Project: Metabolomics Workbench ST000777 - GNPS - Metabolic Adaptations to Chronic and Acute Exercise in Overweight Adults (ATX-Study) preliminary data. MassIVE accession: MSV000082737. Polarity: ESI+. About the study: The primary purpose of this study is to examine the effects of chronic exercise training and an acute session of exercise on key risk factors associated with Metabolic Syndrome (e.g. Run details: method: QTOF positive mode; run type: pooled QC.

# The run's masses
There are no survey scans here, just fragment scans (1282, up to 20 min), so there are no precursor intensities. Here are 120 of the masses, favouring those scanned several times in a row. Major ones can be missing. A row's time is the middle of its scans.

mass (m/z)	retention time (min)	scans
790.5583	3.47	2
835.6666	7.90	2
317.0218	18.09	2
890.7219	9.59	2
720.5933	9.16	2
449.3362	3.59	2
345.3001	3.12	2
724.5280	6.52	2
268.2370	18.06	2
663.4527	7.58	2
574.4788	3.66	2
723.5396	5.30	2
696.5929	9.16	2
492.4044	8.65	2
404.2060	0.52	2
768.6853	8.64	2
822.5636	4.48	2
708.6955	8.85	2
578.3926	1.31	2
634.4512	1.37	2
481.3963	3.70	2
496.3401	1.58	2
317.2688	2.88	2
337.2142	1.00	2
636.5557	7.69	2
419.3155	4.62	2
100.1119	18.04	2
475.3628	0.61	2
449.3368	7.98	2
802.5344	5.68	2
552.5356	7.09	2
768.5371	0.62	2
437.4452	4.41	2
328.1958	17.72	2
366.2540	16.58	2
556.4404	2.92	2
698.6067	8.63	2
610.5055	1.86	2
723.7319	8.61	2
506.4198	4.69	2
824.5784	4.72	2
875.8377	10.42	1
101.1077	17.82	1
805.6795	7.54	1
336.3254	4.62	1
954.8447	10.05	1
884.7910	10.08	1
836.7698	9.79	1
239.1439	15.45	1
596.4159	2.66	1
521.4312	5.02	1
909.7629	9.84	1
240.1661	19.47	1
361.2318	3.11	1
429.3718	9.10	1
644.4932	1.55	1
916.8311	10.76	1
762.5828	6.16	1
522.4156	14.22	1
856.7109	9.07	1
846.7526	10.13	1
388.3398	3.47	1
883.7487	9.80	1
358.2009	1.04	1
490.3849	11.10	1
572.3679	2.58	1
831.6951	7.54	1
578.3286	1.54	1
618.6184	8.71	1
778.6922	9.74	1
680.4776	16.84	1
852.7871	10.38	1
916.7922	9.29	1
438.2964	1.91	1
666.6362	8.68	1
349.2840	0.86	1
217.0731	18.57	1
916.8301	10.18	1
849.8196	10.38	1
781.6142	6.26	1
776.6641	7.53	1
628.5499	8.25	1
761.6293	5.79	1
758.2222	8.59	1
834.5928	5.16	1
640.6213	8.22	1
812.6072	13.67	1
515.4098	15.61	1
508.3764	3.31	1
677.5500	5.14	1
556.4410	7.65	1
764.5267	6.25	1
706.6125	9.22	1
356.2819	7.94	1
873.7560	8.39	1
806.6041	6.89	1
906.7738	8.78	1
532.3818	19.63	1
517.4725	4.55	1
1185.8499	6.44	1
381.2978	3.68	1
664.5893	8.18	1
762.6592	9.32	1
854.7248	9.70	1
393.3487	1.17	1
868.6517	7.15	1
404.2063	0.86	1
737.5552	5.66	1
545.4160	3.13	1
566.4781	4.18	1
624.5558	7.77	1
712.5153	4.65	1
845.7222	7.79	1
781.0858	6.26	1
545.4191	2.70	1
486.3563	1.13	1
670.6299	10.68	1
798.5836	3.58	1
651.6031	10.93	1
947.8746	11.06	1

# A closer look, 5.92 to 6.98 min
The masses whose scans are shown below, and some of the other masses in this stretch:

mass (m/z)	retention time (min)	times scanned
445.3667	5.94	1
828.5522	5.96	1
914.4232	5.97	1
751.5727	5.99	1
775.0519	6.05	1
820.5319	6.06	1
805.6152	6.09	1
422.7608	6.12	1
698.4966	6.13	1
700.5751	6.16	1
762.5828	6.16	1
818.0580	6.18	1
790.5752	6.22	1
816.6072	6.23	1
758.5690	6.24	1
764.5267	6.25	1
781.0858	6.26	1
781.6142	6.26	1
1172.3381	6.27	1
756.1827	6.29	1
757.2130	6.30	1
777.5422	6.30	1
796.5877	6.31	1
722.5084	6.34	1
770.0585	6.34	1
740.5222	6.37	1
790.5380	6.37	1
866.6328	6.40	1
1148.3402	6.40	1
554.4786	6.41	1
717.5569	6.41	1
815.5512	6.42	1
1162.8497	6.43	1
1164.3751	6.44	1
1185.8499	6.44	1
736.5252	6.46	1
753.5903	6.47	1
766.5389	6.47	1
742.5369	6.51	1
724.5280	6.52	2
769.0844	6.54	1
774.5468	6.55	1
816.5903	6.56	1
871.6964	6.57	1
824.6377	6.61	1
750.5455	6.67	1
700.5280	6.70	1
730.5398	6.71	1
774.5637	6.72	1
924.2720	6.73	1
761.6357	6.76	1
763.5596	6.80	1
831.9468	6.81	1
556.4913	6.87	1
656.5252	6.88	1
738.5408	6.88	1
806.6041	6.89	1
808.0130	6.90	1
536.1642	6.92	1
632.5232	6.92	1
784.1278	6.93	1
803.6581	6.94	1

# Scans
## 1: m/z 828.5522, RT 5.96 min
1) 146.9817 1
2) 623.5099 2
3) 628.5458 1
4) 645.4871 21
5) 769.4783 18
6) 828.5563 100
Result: Likely formula C46H80NO8P ([M+Na]+, ion C46H80NNaO8P+). (p = 0.92). Class: Glycerophospholipids.
Peak formulas, by exact mass: m/z 828.5563 precursor; m/z 769.4783 C43H71NaO8P+; m/z 146.9817 C2H5NaO4P+

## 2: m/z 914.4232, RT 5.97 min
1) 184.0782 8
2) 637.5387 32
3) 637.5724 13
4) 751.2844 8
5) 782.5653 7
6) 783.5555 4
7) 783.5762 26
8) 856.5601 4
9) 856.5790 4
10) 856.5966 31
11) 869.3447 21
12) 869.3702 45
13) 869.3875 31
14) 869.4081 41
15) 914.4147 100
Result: Precursor loses CH3NO to 869.4081, C2H7N to 869.3702.

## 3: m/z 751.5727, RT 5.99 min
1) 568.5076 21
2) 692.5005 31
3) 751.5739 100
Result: Likely formula C41H81N2O6P ([M+Na]+, ion C41H81N2NaO6P+). (p = 0.82). Class: Sphingolipids.
Peak formulas, by exact mass: m/z 751.5739 precursor; m/z 692.5005 C38H72NNaO6P+; m/z 568.5076 C36H67NNaO2+

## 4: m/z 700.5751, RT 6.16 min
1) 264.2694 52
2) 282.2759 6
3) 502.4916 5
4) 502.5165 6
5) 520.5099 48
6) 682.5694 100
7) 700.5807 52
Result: hexosylceramide; HexCer 18:1;O2/16:0; C40H77NO8; [M+H]+.
Peak formulas, by exact mass: m/z 700.5807 precursor; m/z 520.5099 C34H66NO2+; m/z 264.2694 C18H34N+

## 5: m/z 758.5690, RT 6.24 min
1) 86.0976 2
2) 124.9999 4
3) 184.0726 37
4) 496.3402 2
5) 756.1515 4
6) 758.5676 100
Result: PC 34:2, C42H80NO8P, [M+H]+; phosphatidylcholine by its class-specific fragments.
Peak formulas, by exact mass: m/z 758.5676 precursor; m/z 496.3402 C24H51NO7P+; m/z 124.9999 C2H6O4P+; m/z 86.0976 C5H12N+

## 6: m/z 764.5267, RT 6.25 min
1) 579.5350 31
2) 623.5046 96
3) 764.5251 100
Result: Composition C43H75NO8P+; not identified further.

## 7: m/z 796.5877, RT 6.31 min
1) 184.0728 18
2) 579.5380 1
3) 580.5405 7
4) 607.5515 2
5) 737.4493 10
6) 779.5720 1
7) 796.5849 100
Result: The ion is best explained as C45H83NO8P+.
Peak formulas, by exact mass: m/z 796.5849 precursor; m/z 579.5380 C37H71O4+

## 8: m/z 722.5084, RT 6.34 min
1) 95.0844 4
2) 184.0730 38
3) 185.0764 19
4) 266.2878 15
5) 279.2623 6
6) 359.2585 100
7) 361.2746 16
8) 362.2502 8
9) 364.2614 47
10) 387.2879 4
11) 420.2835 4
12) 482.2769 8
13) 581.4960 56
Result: Composition C41H73NO7P+; not identified further. (p = 1.00). Class: Glycerophospholipids.
Peak formulas, by exact mass: m/z 581.4960 C39H65O3+; m/z 364.2614 C18H39NO4P+; m/z 362.2502 C25H32NO+; m/z 361.2746 C23H37O3+; m/z 359.2585 C23H35O3+

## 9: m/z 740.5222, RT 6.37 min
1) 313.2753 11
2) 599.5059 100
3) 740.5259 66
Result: Composition C41H75NO8P+; not identified further. (p = 1.00). Class: Glycerophospholipids.
Peak formulas, by exact mass: m/z 740.5259 precursor; m/z 599.5059 C39H67O4+; m/z 313.2753 C19H37O3+

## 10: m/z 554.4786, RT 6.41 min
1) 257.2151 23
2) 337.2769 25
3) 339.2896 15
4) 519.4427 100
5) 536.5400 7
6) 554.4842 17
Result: Composition C33H64NO5+; not identified further. (p = 1.00). Class: Glycerolipids.
Peak formulas, by exact mass: m/z 554.4842 precursor; m/z 519.4427 C33H59O4+; m/z 339.2896 C21H39O3+; m/z 337.2769 C21H37O3+; m/z 257.2151 C18H27N+•

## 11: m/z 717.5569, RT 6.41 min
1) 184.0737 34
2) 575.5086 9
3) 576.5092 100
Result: Ion formula probably C40H79NO7P+. The selected precursor is its M+1 isotope peak.

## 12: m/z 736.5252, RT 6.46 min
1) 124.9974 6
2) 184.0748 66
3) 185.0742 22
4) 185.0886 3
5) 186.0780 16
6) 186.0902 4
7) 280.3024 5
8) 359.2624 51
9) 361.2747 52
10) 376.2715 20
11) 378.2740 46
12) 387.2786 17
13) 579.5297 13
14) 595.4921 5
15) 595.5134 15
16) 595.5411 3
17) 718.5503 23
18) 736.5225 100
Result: Composition C42H75NO7P+; not identified further. (p = 0.99). Class: Glycerophospholipids.
Peak formulas, by exact mass: m/z 736.5225 precursor; m/z 595.5134 C40H67O3+; m/z 387.2786 C24H37NO3+•; m/z 361.2747 C23H37O3+; m/z 359.2624 C26H33N+•; m/z 280.3024 C19H38N+; m/z 186.0902 C5H17NO4P+; m/z 184.0748 C5H15NO4P+

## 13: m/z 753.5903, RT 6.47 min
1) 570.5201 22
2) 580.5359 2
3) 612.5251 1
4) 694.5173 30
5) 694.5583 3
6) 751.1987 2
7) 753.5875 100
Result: Likely the lipid SM 36:1;O2 (C41H83N2O6P, [M+Na]+). (p = 0.89).
Peak formulas, by exact mass: m/z 753.5875 precursor; m/z 694.5173 C38H74NNaO6P+

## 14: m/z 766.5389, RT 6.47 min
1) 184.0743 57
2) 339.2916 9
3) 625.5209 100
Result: Composition C43H77NO8P+; not identified further. (p = 1.00). Class: Glycerophospholipids.
Peak formulas, by exact mass: m/z 625.5209 C41H69O4+; m/z 339.2916 C21H39O3+; m/z 184.0743 C5H15NO4P+

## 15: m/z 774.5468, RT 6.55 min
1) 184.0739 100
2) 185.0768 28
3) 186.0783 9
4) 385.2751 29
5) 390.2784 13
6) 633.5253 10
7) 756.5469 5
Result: Composition C45H77NO7P+; not identified further. (p = 0.99). Class: Glycerophospholipids.
Peak formulas, by exact mass: m/z 390.2784 C20H41NO4P+; m/z 184.0739 C5H15NO4P+

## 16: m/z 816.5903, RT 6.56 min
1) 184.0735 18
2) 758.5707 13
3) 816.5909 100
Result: Likely formula C48H82NO7P ([M+H]+, ion C48H83NO7P+). (p = 0.95). Class: Glycerophospholipids.
Peak formulas, by exact mass: m/z 816.5909 precursor; m/z 184.0735 C5H15NO4P+

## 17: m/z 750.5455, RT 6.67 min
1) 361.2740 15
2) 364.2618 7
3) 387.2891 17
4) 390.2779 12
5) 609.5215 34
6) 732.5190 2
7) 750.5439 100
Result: Likely formula C43H76NO7P ([M+H]+, ion C43H77NO7P+). (p = 0.96). Class: Glycerophospholipids.
Peak formulas, by exact mass: m/z 750.5439 precursor; m/z 390.2779 C20H41NO4P+; m/z 387.2891 C25H39O3+; m/z 364.2618 C18H39NO4P+; m/z 361.2740 C23H37O3+

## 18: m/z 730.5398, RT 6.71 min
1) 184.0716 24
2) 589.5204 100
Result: Ion formula probably C40H77NO8P+. (p = 0.81). Class: Glycerophospholipids.
Peak formulas, by exact mass: m/z 589.5204 C38H69O4+

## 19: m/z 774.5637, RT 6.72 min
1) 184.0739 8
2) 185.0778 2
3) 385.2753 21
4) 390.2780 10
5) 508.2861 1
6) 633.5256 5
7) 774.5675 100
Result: Tentatively the lipid PS O-36:2 (C42H80NO9P, [M+H]+). (p = 0.65).
Peak formulas, by exact mass: m/z 774.5675 precursor; m/z 633.5256 C36H74O6P+; m/z 390.2780 C20H41NO4P+; m/z 184.0739 C5H15NO4P+

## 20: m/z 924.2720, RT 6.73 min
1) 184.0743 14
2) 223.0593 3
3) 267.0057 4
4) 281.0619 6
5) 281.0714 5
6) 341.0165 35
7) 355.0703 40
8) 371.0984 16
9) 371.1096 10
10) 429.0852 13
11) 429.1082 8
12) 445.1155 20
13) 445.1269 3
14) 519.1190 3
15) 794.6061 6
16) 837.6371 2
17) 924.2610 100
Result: Reads as siloxane background ion. This scan alone may not settle the call. (p = 0.93)

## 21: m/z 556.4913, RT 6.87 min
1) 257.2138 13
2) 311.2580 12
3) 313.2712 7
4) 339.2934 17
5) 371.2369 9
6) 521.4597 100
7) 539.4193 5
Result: Tentative formulas, best first: C33H66NO5+, score 0.61. If C33H66NO5+: fragments: 521.4597 C33H61O4+, 311.2580 C19H35O3+, 257.2138 C15H29O3+. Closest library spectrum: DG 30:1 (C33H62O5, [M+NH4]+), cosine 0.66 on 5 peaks; too weak to name it.

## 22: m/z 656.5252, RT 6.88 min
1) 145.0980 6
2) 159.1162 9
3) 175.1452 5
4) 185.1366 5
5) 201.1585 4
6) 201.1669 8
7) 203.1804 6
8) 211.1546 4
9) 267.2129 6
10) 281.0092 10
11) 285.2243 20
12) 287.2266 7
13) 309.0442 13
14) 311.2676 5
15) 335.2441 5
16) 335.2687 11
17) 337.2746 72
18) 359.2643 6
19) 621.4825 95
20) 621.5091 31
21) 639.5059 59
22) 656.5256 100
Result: Composition C41H70NO5+; not identified further. This scan alone may not settle the call.

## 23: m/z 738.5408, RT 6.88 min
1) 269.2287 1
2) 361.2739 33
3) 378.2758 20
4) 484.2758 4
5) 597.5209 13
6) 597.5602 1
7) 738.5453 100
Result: Composition C42H77NO7P+; not identified further. (p = 1.00). Class: Glycerophospholipids.
Peak formulas, by exact mass: m/z 738.5453 precursor; m/z 597.5602 C41H73O2+; m/z 361.2739 C23H37O3+; m/z 269.2287 C20H29+

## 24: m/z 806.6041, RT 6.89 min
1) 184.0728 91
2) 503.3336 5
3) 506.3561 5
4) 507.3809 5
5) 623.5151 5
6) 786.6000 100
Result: The ion is best explained as C47H85NO7P+.
Peak formulas, by exact mass: m/z 507.3809 C27H56O6P+; m/z 503.3336 C30H48O4P+

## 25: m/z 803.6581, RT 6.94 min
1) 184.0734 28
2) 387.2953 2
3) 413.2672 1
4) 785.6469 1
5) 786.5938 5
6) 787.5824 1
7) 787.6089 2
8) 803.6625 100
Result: Ion formula probably C45H92N2O7P+. This scan alone may not settle the call. (p = 0.78).
Peak formulas, by exact mass: m/z 803.6625 precursor; m/z 184.0734 C5H15NO4P+

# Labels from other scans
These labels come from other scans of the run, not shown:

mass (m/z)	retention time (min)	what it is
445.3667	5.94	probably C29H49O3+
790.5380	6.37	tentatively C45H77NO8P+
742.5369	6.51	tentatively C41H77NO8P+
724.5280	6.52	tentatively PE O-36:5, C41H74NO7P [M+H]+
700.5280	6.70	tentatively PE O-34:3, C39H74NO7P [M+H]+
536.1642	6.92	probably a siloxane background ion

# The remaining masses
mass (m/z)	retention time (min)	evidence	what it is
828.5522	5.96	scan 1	probably C46H80NO8P [M+Na]+
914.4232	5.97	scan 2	not assigned
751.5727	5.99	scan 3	probably C41H81N2O6P [M+Na]+
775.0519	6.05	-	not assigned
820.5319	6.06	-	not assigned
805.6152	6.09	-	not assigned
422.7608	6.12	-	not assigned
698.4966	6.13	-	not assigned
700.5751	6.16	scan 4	HexCer 18:1;O2/16:0, C40H77NO8 [M+H]+
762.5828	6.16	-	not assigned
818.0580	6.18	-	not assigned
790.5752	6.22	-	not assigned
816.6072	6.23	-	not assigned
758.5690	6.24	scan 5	PC 34:2, C42H80NO8P [M+H]+
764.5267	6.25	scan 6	probably C43H75NO8P+
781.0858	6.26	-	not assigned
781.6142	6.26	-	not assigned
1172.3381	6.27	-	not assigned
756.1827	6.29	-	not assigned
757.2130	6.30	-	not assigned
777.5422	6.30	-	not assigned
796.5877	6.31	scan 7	C45H83NO8P+
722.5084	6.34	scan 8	C41H73NO7P+
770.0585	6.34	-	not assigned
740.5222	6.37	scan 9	C41H75NO8P+
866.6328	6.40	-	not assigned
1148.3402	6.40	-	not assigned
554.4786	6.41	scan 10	C33H64NO5+
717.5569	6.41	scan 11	perhaps an isotope peak of C40H79NO7P+
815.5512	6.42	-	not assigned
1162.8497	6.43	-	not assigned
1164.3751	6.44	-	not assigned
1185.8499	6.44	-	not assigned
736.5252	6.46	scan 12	C42H75NO7P+
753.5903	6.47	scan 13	likely SM 36:1;O2, C41H83N2O6P [M+Na]+
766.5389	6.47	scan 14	C43H77NO8P+
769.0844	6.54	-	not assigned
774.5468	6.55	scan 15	C45H77NO7P+
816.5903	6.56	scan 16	probably C48H82NO7P [M+H]+
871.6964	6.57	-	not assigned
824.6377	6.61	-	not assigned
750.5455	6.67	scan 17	probably C43H76NO7P [M+H]+
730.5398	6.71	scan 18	tentatively C40H77NO8P+
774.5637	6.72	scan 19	tentatively PS O-36:2, C42H80NO9P [M+H]+
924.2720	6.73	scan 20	probably a siloxane background ion
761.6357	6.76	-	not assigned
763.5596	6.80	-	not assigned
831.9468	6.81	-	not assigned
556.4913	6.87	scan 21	not assigned
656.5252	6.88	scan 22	probably C41H70NO5+
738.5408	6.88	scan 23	C42H77NO7P+
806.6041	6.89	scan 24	C47H85NO7P+
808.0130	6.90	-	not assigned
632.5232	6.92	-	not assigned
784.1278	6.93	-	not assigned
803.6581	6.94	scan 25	tentatively C45H92N2O7P+